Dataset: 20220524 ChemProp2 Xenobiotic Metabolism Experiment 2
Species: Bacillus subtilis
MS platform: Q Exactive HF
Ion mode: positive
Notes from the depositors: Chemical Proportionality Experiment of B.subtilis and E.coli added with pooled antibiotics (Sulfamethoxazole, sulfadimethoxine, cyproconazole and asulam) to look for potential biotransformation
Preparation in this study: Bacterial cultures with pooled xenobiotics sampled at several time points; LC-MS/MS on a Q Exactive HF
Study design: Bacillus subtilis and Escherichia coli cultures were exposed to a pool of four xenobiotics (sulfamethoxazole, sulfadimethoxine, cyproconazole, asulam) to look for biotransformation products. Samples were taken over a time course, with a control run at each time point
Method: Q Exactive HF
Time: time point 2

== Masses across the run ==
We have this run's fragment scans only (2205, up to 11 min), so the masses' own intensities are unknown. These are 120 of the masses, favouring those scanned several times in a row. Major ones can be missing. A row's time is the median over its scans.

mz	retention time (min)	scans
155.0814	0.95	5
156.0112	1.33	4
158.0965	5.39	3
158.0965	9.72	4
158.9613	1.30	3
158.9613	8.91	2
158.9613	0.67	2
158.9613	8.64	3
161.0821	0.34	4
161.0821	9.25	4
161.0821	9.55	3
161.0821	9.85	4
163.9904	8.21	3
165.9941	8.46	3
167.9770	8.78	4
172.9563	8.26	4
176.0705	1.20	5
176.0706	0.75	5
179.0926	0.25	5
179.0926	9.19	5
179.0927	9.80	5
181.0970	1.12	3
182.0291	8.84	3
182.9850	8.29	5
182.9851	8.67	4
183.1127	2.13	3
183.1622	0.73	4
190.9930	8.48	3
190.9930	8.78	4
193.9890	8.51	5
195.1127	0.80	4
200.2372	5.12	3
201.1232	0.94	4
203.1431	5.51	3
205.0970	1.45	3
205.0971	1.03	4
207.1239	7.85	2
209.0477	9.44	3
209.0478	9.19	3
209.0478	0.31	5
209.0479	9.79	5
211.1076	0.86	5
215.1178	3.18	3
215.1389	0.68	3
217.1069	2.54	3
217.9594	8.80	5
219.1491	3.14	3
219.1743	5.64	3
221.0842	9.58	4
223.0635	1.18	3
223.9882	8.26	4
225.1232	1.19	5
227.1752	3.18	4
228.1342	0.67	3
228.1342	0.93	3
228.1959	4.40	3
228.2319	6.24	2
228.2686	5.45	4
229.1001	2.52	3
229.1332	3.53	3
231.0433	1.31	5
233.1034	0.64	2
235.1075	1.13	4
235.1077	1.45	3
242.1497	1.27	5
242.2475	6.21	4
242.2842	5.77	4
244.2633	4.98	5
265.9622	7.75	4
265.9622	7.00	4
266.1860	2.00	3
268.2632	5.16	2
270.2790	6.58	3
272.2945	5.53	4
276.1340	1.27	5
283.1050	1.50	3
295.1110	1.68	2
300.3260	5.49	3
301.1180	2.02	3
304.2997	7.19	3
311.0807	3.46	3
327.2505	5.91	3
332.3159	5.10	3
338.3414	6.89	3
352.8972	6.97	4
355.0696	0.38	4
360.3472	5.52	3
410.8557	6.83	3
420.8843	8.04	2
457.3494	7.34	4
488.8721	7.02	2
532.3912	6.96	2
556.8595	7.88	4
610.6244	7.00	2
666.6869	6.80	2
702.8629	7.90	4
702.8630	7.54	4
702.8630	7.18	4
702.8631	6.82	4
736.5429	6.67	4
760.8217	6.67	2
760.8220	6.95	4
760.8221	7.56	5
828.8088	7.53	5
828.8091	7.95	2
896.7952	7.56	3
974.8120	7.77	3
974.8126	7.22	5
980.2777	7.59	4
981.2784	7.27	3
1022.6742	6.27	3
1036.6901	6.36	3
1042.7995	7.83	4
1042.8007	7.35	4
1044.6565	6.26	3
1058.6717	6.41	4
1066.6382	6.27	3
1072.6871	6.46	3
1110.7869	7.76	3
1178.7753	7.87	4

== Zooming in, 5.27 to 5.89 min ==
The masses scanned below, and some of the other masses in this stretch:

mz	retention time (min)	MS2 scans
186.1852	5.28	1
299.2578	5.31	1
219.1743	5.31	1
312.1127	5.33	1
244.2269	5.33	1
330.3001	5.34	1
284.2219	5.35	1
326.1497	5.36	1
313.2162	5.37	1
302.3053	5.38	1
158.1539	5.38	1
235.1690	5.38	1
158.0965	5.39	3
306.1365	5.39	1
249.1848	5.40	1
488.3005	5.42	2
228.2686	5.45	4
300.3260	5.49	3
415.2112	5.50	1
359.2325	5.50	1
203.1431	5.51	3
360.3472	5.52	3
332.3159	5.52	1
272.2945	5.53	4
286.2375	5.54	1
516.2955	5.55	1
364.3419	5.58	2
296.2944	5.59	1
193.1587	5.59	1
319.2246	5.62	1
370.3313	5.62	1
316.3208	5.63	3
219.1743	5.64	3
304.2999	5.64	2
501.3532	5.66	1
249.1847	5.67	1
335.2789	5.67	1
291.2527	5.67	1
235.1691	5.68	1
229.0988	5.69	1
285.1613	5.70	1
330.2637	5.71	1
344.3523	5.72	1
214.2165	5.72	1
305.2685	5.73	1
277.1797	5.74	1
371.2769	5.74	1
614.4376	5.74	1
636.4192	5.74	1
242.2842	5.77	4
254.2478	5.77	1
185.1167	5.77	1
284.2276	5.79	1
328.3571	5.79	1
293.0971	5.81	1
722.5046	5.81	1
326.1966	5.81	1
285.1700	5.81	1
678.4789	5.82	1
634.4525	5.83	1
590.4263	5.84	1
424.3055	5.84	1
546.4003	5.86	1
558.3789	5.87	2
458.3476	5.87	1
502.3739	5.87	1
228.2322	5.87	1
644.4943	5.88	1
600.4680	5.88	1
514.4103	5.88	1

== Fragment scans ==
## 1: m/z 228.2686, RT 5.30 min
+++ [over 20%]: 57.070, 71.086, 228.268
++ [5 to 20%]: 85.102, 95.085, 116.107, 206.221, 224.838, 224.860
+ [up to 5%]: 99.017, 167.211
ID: The ion is C15H34N+. Class: Organonitrogen compounds.
Assigned peaks:
228.268 = C15H34N+ (precursor)
85.102 = C6H13+ (C9H21N lost)
71.086 = C5H11+ (C10H23N lost)
57.070 = C4H9+ (C11H25N lost)

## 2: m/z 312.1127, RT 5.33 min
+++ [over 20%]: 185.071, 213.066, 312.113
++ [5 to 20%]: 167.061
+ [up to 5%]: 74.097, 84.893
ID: Ion C20H14N3O+, likely [M+H]+ of C20H13N3O; structure open.
Chance of each structure for C20H13N3O [M+H]+:
(1H-Indol-3-yl)(9H-pyrido[3,4-b]indol-1-yl)methanone, O=C(c1c[nH]c2ccccc12)c1nccc2c1[nH]c1ccccc12, p=0.16
Marinoquinoline F, O=C(c1c[nH]c2ccccc12)c1nc2ccccc2c2cc[nH]c12, p=0.10
other, p=0.74
Assigned peaks:
312.113 = C20H14N3O+ (precursor)
185.071 = C11H9N2O+ (C9H5N lost)
167.061 = C11H7N2+ (C9H7NO lost)

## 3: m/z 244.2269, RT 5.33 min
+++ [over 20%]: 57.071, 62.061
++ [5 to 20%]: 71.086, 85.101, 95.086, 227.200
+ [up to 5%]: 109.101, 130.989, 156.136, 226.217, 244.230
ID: [M+H]+ of C14H29NO2: N-lauroylethanolamine, CCCCCCCCCCCC(=O)NCCO, or an isomer much like it. Class: Organonitrogen compounds.
Assigned peaks:
244.230 = C14H30NO2+ (precursor)
227.200 = C14H27O2+ (NH3 lost)
95.086 = C7H11+
85.101 = C6H13+ (C8H17NO2 lost)
71.086 = C5H11+ (C9H19NO2 lost)
62.061 = C2H8NO+ (C12H22O lost)
57.071 = C4H9+ (C10H21NO2 lost)

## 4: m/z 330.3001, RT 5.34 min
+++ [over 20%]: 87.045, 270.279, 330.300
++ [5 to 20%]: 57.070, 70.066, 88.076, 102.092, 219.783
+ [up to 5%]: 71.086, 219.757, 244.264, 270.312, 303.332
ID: The ion is C19H40NO3+.
Chance of each structure for C19H39NO3 [M+H]+:
CCCCCCCCCCCCCN(CCO)CCOC(C)=O (in silico), p=0.14
other, p=0.86
Assigned peaks:
330.300 = C19H40NO3+ (precursor)
270.279 = C17H36NO+ (C2H4O2 lost)
102.092 = C5H12NO+
88.076 = C4H10NO+
87.045 = C4H7O2+
70.066 = C4H8N+
57.070 = C4H9+

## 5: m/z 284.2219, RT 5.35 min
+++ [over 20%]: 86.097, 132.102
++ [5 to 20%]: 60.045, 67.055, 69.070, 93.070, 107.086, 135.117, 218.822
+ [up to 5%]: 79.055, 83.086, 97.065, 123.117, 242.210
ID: Ion C16H30NO3+, likely [M+H]+ of C16H29NO3; structure open. Class: Carboxylic acids and derivatives.
Assigned peaks:
135.117 = C10H15+ (C6H15NO3 lost)
132.102 = C6H14NO2+ (C10H16O lost)
107.086 = C8H11+ (C8H19NO3 lost)
93.070 = C7H9+ (C9H21NO3 lost)
86.097 = C5H12N+ (C11H18O3 lost)
69.070 = C5H9+
67.055 = C5H7+
60.045 = C2H6NO+

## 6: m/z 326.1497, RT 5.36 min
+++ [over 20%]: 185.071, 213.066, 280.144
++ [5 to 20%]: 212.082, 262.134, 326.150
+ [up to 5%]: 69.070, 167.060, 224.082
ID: Ion C18H20N3O3+, likely [M+H]+ of C18H19N3O3; structure open.
Chance of each structure for C18H19N3O3 [M+H]+:
CCC(C)C(NC(=O)c1cc2c(cn1)[nH]c1ccccc12)C(=O)O, p=0.05
CC(C)CC(NC(=O)c1nccc2c1[nH]c1ccccc12)C(=O)O (in silico), p=0.04
CC(C)CC(NC(=O)c1cc2c(cn1)[nH]c1ccccc12)C(=O)O, p=0.03
other, p=0.88
Assigned peaks:
326.150 = C18H20N3O3+ (precursor)
280.144 = C17H18N3O+ (CH2O2 lost)
262.134 = C17H16N3+ (CH2O2 + H2O lost)
213.066 = C12H9N2O2+ (C6H11NO lost)
212.082 = C12H10N3O+ (C6H10O2 lost)
185.071 = C11H9N2O+ (C7H11NO2 lost)

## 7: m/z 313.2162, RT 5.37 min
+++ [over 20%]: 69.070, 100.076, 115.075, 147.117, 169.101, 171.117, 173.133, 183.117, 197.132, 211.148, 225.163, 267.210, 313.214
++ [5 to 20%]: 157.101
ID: The ion is C21H29O2+. Class: Prenol lipids.
Assigned peaks:
313.214 = C21H29O2+ (precursor)
267.210 = C20H27+ (CH2O2 lost)
225.163 = C17H21+ (C4H8O2 lost)
211.148 = C16H19+ (C5H10O2 lost)
197.132 = C15H17+ (C6H12O2 lost)
183.117 = C14H15+ (C7H14O2 lost)
173.133 = C13H17+ (C8H12O2 lost)
171.117 = C13H15+ (C8H14O2 lost)
169.101 = C13H13+ (C8H16O2 lost)
157.101 = C12H13+ (C9H16O2 lost)
147.117 = C11H15+ (C10H14O2 lost)
115.075 = C6H11O2+ (C15H18 lost)
69.070 = C5H9+

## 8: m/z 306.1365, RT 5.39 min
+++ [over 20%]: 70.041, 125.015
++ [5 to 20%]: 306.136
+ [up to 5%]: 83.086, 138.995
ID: Ion C16H21ClN3O+, likely [M+H]+ of C16H20ClN3O; structure open. Class: Benzene and substituted derivatives.
Chance of each structure for C16H20ClN3O [M+H]+:
CC(C)(C1CC1)C(O)(Cn1cncn1)c1ccc(Cl)cc1, p=0.20
other, p=0.80
Assigned peaks:
306.136 = C16H21ClN3O+ (precursor)
125.015 = C7H6Cl+ (C9H15N3O lost)

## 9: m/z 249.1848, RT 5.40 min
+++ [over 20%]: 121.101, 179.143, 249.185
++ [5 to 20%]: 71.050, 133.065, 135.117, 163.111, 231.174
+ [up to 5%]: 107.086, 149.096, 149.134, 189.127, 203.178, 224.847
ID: The ion is C16H25O2+.
Assigned peaks:
249.185 = C16H25O2+ (precursor)
231.174 = C16H23O+ (H2O lost)
189.127 = C13H17O+ (C3H8O lost)
179.143 = C12H19O+ (C4H6O lost)
163.111 = C11H15O+ (C5H10O lost)
149.096 = C10H13O+ (C6H12O lost)
135.117 = C10H15+ (C6H10O2 lost)
133.065 = C9H9O+ (C7H16O lost)
121.101 = C9H13+ (C7H12O2 lost)
107.086 = C8H11+ (C8H14O2 lost)
71.050 = C4H7O+ (C12H18O lost)

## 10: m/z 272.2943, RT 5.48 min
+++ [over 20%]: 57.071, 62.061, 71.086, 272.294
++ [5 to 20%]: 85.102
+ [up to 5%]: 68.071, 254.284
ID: Ion C17H38NO+, likely [M+H]+ of C17H37NO; structure open.
Chance of each structure for C17H37NO [M+H]+:
CCCCCCCCCCCCCC(C)NCCO (in silico), p=0.12
2-pentadecoxyethanamine, CCCCCCCCCCCCCCCOCCN, p=0.10
other, p=0.78
Assigned peaks:
272.294 = C17H38NO+ (precursor)
85.102 = C6H13+ (C11H25NO lost)
71.086 = C5H11+
62.061 = C2H8NO+
57.071 = C4H9+

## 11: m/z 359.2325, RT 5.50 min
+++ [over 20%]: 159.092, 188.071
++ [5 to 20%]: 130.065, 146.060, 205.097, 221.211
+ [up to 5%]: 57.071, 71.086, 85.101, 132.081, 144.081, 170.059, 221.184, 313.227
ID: Putatively C10:0 N-Acyl Tryptophan (C21H30N2O3, [M+H]+): CCCCCCCCCC(=O)NC(Cc1c[nH]c2ccccc12)C(=O)O.
Assigned peaks:
313.227 = C20H29N2O+ (CH2O2 lost)
205.097 = C11H13N2O2+ (*NC(Cc1c[nH]c2ccccc12)C(=O)O)
188.071 = C11H10NO2+ (*C(Cc1c[nH]c2ccccc12)C(=O)O)
170.059 = C11H8NO+ (C10H23NO2 lost)
159.092 = C10H11N2+ tryptophan immonium
146.060 = C9H8NO+
144.081 = C10H10N+
132.081 = C9H10N+ (*Cc1c[nH]c2ccccc12)
130.065 = C9H8N+ indolylmethyl (quinolinium)
85.101 = C6H13+ (*CCCCCC)

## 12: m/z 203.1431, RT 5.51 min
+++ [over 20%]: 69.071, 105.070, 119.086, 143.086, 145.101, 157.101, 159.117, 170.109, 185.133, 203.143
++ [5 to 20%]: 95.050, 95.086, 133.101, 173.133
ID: The ion is C14H19O+.
Assigned peaks:
203.143 = C14H19O+ (precursor)
185.133 = C14H17+ (H2O lost)
173.133 = C13H17+ (CH2O lost)
170.109 = C13H14+•
159.117 = C12H15+ (C2H4O lost)
157.101 = C12H13+ (C2H6O lost)
145.101 = C11H13+ (C3H6O lost)
143.086 = C11H11+ (C3H8O lost)
133.101 = C10H13+ (C4H6O lost)
119.086 = C9H11+ (C5H8O lost)
105.070 = C8H9+ (C6H10O lost)
95.086 = C7H11+ (C7H8O lost)
95.050 = C6H7O+ (C8H12 lost)
69.071 = C5H9+ (C9H10O lost)

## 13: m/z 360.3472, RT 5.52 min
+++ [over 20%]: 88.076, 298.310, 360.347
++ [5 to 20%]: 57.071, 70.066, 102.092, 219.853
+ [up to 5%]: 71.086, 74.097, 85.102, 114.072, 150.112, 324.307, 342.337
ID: Ion C21H46NO3+, likely [M+H]+ of C21H45NO3; structure open.
Chance of each structure for C21H45NO3 [M+H]+:
CCCCCCCCCCCCCCCN(CCO)CCOCCO (in silico), p=0.22
other, p=0.78
Assigned peaks:
360.347 = C21H46NO3+ (precursor)
342.337 = C21H44NO2+ (H2O lost)
298.310 = C19H40NO+ (C2H6O2 lost)
102.092 = C5H12NO+
88.076 = C4H10NO+
71.086 = C5H11+
70.066 = C4H8N+
57.071 = C4H9+

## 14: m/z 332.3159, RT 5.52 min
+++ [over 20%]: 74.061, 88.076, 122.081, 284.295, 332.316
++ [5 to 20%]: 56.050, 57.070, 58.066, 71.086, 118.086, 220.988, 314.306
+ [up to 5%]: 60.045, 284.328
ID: The ion is C19H42NO3+. Class: Organonitrogen compounds.
Assigned peaks:
332.316 = C19H42NO3+ (precursor)
314.306 = C19H40NO2+ (H2O lost)
284.295 = C18H38NO+ (CH4O2 lost)
122.081 = C4H12NO3+
118.086 = C5H12NO2+
88.076 = C4H10NO+
74.061 = C3H8NO+
71.086 = C5H11+
60.045 = C2H6NO+
58.066 = C3H8N+
57.070 = C4H9+
56.050 = C3H6N+

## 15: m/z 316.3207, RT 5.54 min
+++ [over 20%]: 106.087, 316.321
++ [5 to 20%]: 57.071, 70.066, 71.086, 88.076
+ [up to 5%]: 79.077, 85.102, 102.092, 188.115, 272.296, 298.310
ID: The ion is C19H42NO2+.
Assigned peaks:
316.321 = C19H42NO2+ (precursor)
298.310 = C19H40NO+ (H2O lost)
85.102 = C6H13+
71.086 = C5H11+
57.071 = C4H9+

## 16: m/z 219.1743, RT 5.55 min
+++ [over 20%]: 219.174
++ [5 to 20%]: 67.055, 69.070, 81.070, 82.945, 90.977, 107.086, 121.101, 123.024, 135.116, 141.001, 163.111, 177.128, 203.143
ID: The ion is C15H23O+.
Chance of each structure for C15H22O [M+H]+:
beta-Sinensal, C=CC(=C)CCC=C(C)CCC=C(C)C=O, p=0.16
CC=C(C)C(=O)C1=C(C)C=C(C)CC1(C)C, p=0.03
other, p=0.81
Assigned peaks:
219.174 = C15H23O+ (precursor)
203.143 = C14H19O+ (CH4 lost)
177.128 = C12H17O+ (C3H6 lost)
163.111 = C11H15O+ (C4H8 lost)
135.116 = C10H15+ (C5H8O lost)
121.101 = C9H13+ (C6H10O lost)
107.086 = C8H11+ (C7H12O lost)
81.070 = C6H9+ (C9H14O lost)
69.070 = C5H9+ (C10H14O lost)
67.055 = C5H7+ (C10H16O lost)

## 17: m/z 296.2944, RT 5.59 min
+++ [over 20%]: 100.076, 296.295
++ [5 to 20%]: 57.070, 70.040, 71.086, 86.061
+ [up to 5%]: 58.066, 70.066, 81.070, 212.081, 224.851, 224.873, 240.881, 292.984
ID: The ion is C19H38NO+.
Chance of each structure for C19H37NO [M+H]+:
2-methyl-N-pentadecylprop-2-enamide, C=C(C)C(=O)NCCCCCCCCCCCCCCC, p=0.07
1-pentadecylpyrrolidin-2-one, CCCCCCCCCCCCCCCN1CCCC1=O, p=0.03
other, p=0.90
Assigned peaks:
296.295 = C19H38NO+ (precursor)
100.076 = C5H10NO+ (C14H28 lost)
86.061 = C4H8NO+
81.070 = C6H9+
71.086 = C5H11+
70.066 = C4H8N+
58.066 = C3H8N+
57.070 = C4H9+

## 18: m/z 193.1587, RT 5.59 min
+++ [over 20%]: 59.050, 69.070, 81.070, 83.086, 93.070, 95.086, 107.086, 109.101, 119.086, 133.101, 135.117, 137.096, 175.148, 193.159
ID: Ion C13H21O+, likely [M+H]+ of C13H20O; structure open.
Chance of each structure for C13H20O [M+H]+:
beta-ionone, CC(=O)C=CC1=C(C)CCCC1(C)C, p=0.29
2-methyl-3-(2,6,6-trimethylcyclohex-2-en-1-yl)prop-2-enal, CC(C=O)=CC1C(C)=CCCC1(C)C, p=0.04
3a,6-dimethyl-6a-propan-2-yl-3,4-dihydro-1H-pentalen-2-one, CC1=CCC2(C)CC(=O)CC12C(C)C, p=0.04
CC(C)=C1CCC2(C)CC(=O)CC12C, p=0.03
other, p=0.60
Assigned peaks:
193.159 = C13H21O+ (precursor)
175.148 = C13H19+ (H2O lost)
137.096 = C9H13O+ (C4H8 lost)
135.117 = C10H15+ (C3H6O lost)
133.101 = C10H13+ (C3H8O lost)
119.086 = C9H11+ (C4H10O lost)
109.101 = C8H13+ (C5H8O lost)
107.086 = C8H11+ (C5H10O lost)
95.086 = C7H11+ (C6H10O lost)
93.070 = C7H9+ (C6H12O lost)
83.086 = C6H11+ (C7H10O lost)
81.070 = C6H9+ (C7H12O lost)
69.070 = C5H9+ (C8H12O lost)
59.050 = C3H7O+ (C10H14 lost)

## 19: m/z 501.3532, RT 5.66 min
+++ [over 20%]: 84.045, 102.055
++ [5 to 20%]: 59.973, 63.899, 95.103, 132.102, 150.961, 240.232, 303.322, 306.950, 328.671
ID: Ion C26H49N2O7+, likely [M+H]+ of C26H48N2O7; structure open.
Assigned peaks:
240.232 = C15H30NO+
132.102 = C6H14NO2+
102.055 = C4H8NO2+
84.045 = C4H6NO+

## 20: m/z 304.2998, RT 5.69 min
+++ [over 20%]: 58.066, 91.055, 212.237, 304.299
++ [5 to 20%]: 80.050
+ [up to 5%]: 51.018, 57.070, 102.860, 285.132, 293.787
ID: [M]+ of C21H38N: Benzododecinium, CCCCCCCCCCCC[N+](C)(C)Cc1ccccc1, or an isomer much like it. Class: Benzene and substituted derivatives.
Assigned peaks:
304.299 = C21H38N+ (precursor)
212.237 = C14H30N+ (C7H8 lost)
91.055 = C7H7+
80.050 = C5H6N+
58.066 = C3H8N+

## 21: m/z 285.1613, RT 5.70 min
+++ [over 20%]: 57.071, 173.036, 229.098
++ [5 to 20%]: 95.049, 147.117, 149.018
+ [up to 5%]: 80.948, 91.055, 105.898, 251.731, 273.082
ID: Ion C15H26O3P+, likely [M+H]+ of C15H25O3P; structure open.
Chance of each structure for C15H25O3P [M+H]+:
(2,4-ditert-butylphenoxy)-methylphosphinic acid, CC(C)(C)c1ccc(OP(C)(=O)O)c(C(C)(C)C)c1, p=0.32
(2,4-ditert-butylphenyl) methyl hydrogen phosphite, COP(O)Oc1ccc(C(C)(C)C)cc1C(C)(C)C, p=0.18
other, p=0.50
Assigned peaks:
229.098 = C11H18O3P+ (C4H8 lost)
173.036 = C7H10O3P+ (C8H16 lost)
147.117 = C11H15+ (C4H11O3P lost)
57.071 = C4H9+

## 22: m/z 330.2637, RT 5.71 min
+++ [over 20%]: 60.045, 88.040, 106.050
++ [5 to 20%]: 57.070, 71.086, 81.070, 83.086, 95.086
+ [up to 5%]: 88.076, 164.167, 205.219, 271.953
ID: Ion C18H36NO4+, likely [M+H]+ of C18H35NO4; structure open. Class: Carboxylic acids and derivatives.
Assigned peaks:
106.050 = C3H8NO3+
95.086 = C7H11+
88.076 = C4H10NO+
88.040 = C3H6NO2+
83.086 = C6H11+
81.070 = C6H9+
71.086 = C5H11+
60.045 = C2H6NO+
57.070 = C4H9+

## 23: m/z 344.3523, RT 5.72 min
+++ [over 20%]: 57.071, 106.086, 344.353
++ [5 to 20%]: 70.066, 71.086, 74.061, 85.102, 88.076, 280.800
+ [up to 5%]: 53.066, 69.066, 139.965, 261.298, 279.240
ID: The ion is C21H46NO2+.
Assigned peaks:
344.353 = C21H46NO2+ (precursor)
85.102 = C6H13+
71.086 = C5H11+
57.071 = C4H9+

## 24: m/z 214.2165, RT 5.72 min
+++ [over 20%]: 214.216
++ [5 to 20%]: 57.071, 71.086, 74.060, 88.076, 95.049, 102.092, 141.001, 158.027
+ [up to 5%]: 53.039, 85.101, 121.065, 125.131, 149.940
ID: Ion C13H28NO+, likely [M+H]+ of C13H27NO; structure open.
Chance of each structure for C13H27NO [M+H]+:
Tridecanamide, CCCCCCCCCCCCC(N)=O, p=0.50
other, p=0.50
Assigned peaks:
214.216 = C13H28NO+ (precursor)
102.092 = C5H12NO+ (C8H16 lost)
88.076 = C4H10NO+ (C9H18 lost)
85.101 = C6H13+ (C7H15NO lost)
74.060 = C3H8NO+ (C10H20 lost)
71.086 = C5H11+ (C8H17NO lost)
57.071 = C4H9+ (C9H19NO lost)
53.039 = C4H5+

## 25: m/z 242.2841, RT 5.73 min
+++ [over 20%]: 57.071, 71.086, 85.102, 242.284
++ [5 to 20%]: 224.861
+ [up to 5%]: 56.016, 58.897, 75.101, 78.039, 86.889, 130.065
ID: The ion is C16H36N+.
Assigned peaks:
242.284 = C16H36N+ (precursor)
85.102 = C6H13+ (C10H23N lost)
71.086 = C5H11+ (C11H25N lost)
57.071 = C4H9+ (C12H27N lost)

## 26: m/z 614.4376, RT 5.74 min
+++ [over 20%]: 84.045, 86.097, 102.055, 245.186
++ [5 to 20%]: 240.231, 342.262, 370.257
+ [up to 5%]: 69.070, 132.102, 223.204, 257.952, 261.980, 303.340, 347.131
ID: Ion C32H60N3O8+, likely [M+H]+ of C32H59N3O8; structure open.
Assigned peaks:
245.186 = C12H25N2O3+
102.055 = C4H8NO2+
86.097 = C5H12N+
84.045 = C4H6NO+

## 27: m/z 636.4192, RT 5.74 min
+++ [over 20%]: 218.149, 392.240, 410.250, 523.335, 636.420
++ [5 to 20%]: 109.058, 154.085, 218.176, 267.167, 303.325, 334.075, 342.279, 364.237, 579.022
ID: Elutes with scan 26, and together they fit one molecule, C32H59N3O8, as [M+H]+ there and [M+Na]+ here. So this ion is probably C32H59N3NaO8+.
Assigned peaks:
636.420 = C32H59N3NaO8+ (precursor)
523.335 = C26H48N2NaO7+ (C6H11NO lost)
342.279 = C23H36NO+
267.167 = C12H24N2NaO3+
218.176 = C11H24NO3+
218.149 = C9H20N3O3+
154.085 = C8H12NO2+

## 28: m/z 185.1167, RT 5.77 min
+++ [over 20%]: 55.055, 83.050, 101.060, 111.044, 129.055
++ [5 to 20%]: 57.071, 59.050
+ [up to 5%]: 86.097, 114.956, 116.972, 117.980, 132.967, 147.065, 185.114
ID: The ion is C10H17O3+. Class: Fatty Acyls.
Assigned peaks:
129.055 = C6H9O3+ (C4H8 lost)
111.044 = C6H7O2+ (C4H10O lost)
101.060 = C5H9O2+ (C5H8O lost)
83.050 = C5H7O+ (C5H10O2 lost)
59.050 = C3H7O+ (C7H10O2 lost)
57.071 = C4H9+ (C6H8O3 lost)
55.055 = C4H7+ (C6H10O3 lost)

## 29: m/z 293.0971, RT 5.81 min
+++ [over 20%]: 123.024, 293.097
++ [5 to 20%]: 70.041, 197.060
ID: Ion C19H14FO2+, likely [M+H]+ of C19H13FO2; structure open. Class: Benzene and substituted derivatives.
Chance of each structure for C19H13FO2 [M+H]+:
(2-fluorophenyl)-(4-phenoxyphenyl)methanone, O=C(c1ccc(Oc2ccccc2)cc1)c1ccccc1F, p=0.26
(4-fluorophenyl)-(4-phenoxyphenyl)methanone, O=C(c1ccc(F)cc1)c1ccc(Oc2ccccc2)cc1, p=0.08
other, p=0.66
Assigned peaks:
293.097 = C19H14FO2+ (precursor)
197.060 = C13H9O2+ (C6H5F lost)
123.024 = C7H4FO+ (C12H10O lost)

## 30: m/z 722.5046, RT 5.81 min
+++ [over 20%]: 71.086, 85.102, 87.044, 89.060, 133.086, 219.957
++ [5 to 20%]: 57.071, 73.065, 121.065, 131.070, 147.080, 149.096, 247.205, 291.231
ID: The ion is C37H72NO12+. Class: Phenol ethers.
Assigned peaks:
291.231 = C19H31O2+
247.205 = C17H27O+
149.096 = C10H13O+
147.080 = C10H11O+
133.086 = C6H13O3+
131.070 = C6H11O3+
121.065 = C8H9O+
89.060 = C4H9O2+
87.044 = C4H7O2+
85.102 = C6H13+
73.065 = C4H9O+
71.086 = C5H11+
57.071 = C4H9+

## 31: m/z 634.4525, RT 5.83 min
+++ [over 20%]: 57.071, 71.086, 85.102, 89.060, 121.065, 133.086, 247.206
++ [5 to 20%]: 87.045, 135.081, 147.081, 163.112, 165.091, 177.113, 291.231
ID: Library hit: Nonoxynol-9; C33H60O10; [M+NH4]+; CCCCCCCCCc1ccc(OCCOCCOCCOCCOCCOCCOCCOCCOCCO)cc1. Stereochemistry is not determined.
Assigned peaks:
291.231 = C19H31O2+ (*CCOCCOc1ccc(CCCCCCCCC)cc1)
247.206 = C17H27O+ (*CCOc1ccc(CCCCCCCCC)cc1)
177.113 = C8H17O4+ (*CCOCCOCCOCCO)
165.091 = C10H13O2+
163.112 = C11H15O+
147.081 = C10H11O+
135.081 = C9H11O+
133.086 = C6H13O3+ (*CCOCCOCCO)
121.065 = C8H9O+
89.060 = C4H9O2+ (*CCOCCO)
87.045 = C4H7O2+
85.102 = C6H13+ (*CCCCCC)
71.086 = C5H11+ (*CCCCC)
57.071 = C4H9+ (*CCCC)

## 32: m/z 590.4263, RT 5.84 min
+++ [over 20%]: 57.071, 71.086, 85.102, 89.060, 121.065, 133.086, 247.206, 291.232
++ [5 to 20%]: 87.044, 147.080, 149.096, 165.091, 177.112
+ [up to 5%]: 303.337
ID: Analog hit: Nonoxynol-9 | CCCCCCCCCc1ccc(OCCOCCOCCOCCOCCOCCOCCOCCOCCO)cc1 | [M+NH4]+ | delta -44.0262 | -C2H4O. Likely C31H56O9, observed as [M+NH4]+. Treat the relationship as a lead only.
Assigned peaks:
291.232 = C19H31O2+
247.206 = C17H27O+
165.091 = C10H13O2+
149.096 = C10H13O+
147.080 = C10H11O+
121.065 = C8H9O+
87.044 = C4H7O2+
85.102 = C6H13+
71.086 = C5H11+
57.071 = C4H9+

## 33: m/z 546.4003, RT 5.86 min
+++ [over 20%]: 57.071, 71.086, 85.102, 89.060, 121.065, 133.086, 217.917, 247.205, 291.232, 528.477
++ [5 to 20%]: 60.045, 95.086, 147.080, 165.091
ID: Ion C29H56NO8+, likely [M+NH4]+ of C29H52O8; structure open. Class: Phenol ethers.
Chance of each structure for C29H52O8 [M+NH4]+:
CCCCCCCCCc1ccc(OCCOCCOCCOCCOCCOCCOCCO)cc1, p=0.49
CCCCCCC(C)(C)c1ccc(OCCOCCOCCOCCOCCOCCOCCO)cc1, p=0.06
CCC(C)CCC(CC)c1ccc(OCCOCCOCCOCCOCCOCCOCCO)cc1, p=0.05
CC(C)CCCCCCc1ccc(OCCOCCOCCOCCOCCOCCOCCO)cc1, p=0.03
other, p=0.37
Assigned peaks:
291.232 = C19H31O2+
247.205 = C17H27O+
165.091 = C10H13O2+
147.080 = C10H11O+
121.065 = C8H9O+
95.086 = C7H11+
85.102 = C6H13+
71.086 = C5H11+
57.071 = C4H9+

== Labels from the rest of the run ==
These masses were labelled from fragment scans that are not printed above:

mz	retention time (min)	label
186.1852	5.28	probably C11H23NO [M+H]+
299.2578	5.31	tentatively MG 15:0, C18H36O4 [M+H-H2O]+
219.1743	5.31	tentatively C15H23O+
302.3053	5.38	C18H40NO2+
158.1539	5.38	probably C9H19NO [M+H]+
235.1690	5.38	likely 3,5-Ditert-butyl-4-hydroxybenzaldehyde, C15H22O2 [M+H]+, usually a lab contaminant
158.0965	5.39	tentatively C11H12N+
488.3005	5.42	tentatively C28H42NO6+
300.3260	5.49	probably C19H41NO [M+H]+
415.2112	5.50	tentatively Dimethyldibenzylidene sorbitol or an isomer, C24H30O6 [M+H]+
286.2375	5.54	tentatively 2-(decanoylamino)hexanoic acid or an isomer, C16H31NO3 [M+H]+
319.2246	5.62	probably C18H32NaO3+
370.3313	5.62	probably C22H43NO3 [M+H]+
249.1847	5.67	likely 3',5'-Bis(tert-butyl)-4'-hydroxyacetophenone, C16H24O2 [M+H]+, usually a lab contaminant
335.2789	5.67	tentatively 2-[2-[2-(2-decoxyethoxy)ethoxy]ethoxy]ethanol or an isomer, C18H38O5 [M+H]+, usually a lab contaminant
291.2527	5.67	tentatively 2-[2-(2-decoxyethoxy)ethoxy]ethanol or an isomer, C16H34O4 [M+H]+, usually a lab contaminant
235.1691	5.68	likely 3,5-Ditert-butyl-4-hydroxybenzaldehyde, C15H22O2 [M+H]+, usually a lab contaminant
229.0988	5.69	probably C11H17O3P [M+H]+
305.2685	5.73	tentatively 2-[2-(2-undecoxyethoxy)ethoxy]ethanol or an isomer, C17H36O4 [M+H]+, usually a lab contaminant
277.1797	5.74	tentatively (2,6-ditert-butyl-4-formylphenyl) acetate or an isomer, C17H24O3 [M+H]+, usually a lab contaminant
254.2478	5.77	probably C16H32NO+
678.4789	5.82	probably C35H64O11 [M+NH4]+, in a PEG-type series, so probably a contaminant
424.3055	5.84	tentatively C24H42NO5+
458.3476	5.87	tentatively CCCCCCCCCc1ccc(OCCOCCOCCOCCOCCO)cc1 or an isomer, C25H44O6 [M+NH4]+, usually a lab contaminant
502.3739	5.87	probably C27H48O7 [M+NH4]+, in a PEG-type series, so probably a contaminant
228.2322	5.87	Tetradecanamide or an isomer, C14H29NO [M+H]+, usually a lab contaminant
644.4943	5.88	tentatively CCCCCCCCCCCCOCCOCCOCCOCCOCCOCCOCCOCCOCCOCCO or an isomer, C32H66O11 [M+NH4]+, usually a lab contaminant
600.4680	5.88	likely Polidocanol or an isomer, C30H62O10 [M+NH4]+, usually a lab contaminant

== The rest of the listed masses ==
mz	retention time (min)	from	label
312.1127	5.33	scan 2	probably C20H13N3O [M+H]+
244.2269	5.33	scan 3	N-lauroylethanolamine or an isomer, C14H29NO2 [M+H]+
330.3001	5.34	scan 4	C19H40NO3+
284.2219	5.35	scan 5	probably C16H29NO3 [M+H]+
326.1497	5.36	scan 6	probably C18H19N3O3 [M+H]+
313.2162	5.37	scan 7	C21H29O2+
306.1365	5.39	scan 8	probably C16H20ClN3O [M+H]+
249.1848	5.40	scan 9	C16H25O2+
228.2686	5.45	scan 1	C15H34N+
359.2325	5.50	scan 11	putatively C10:0 N-Acyl Tryptophan, C21H30N2O3 [M+H]+
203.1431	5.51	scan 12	C14H19O+
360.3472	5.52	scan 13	probably C21H45NO3 [M+H]+
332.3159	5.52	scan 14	C19H42NO3+
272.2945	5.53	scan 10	probably C17H37NO [M+H]+
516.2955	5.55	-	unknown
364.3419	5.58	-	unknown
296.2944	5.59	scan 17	C19H38NO+
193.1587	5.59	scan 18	probably C13H20O [M+H]+
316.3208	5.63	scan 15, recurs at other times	C19H42NO2+ (perhaps background, or a peak's tail)
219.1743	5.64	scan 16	C15H23O+
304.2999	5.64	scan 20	Benzododecinium or an isomer, C21H38N [M]+, usually a lab contaminant
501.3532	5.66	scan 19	probably C26H48N2O7 [M+H]+
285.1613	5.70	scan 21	probably C15H25O3P [M+H]+
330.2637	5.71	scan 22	probably C18H35NO4 [M+H]+
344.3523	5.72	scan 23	C21H46NO2+
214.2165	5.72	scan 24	probably C13H27NO [M+H]+
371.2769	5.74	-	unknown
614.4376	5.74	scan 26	probably C32H59N3O8 [M+H]+
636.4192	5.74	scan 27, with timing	probably [M+Na]+ of the molecule that gives 614.4376 (C32H59N3O8)
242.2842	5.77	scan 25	C16H36N+
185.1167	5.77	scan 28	C10H17O3+
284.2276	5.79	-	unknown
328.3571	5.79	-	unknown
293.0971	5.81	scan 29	probably C19H13FO2 [M+H]+
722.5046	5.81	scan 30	C37H72NO12+, in a PEG-type series, so probably a contaminant
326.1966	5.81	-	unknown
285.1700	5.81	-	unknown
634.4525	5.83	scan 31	putatively Nonoxynol-9, C33H60O10 [M+NH4]+, usually a lab contaminant
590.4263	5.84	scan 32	probably C31H56O9 [M+NH4]+, in a PEG-type series, so probably a contaminant
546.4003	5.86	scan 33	probably C29H52O8 [M+NH4]+, in a PEG-type series, so probably a contaminant
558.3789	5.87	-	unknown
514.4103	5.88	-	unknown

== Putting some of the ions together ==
- At 5.74 min, 2 masses probably come from one molecule, C32H59N3O8: 614.4376 [M+H]+ and 636.4192 [M+Na]+.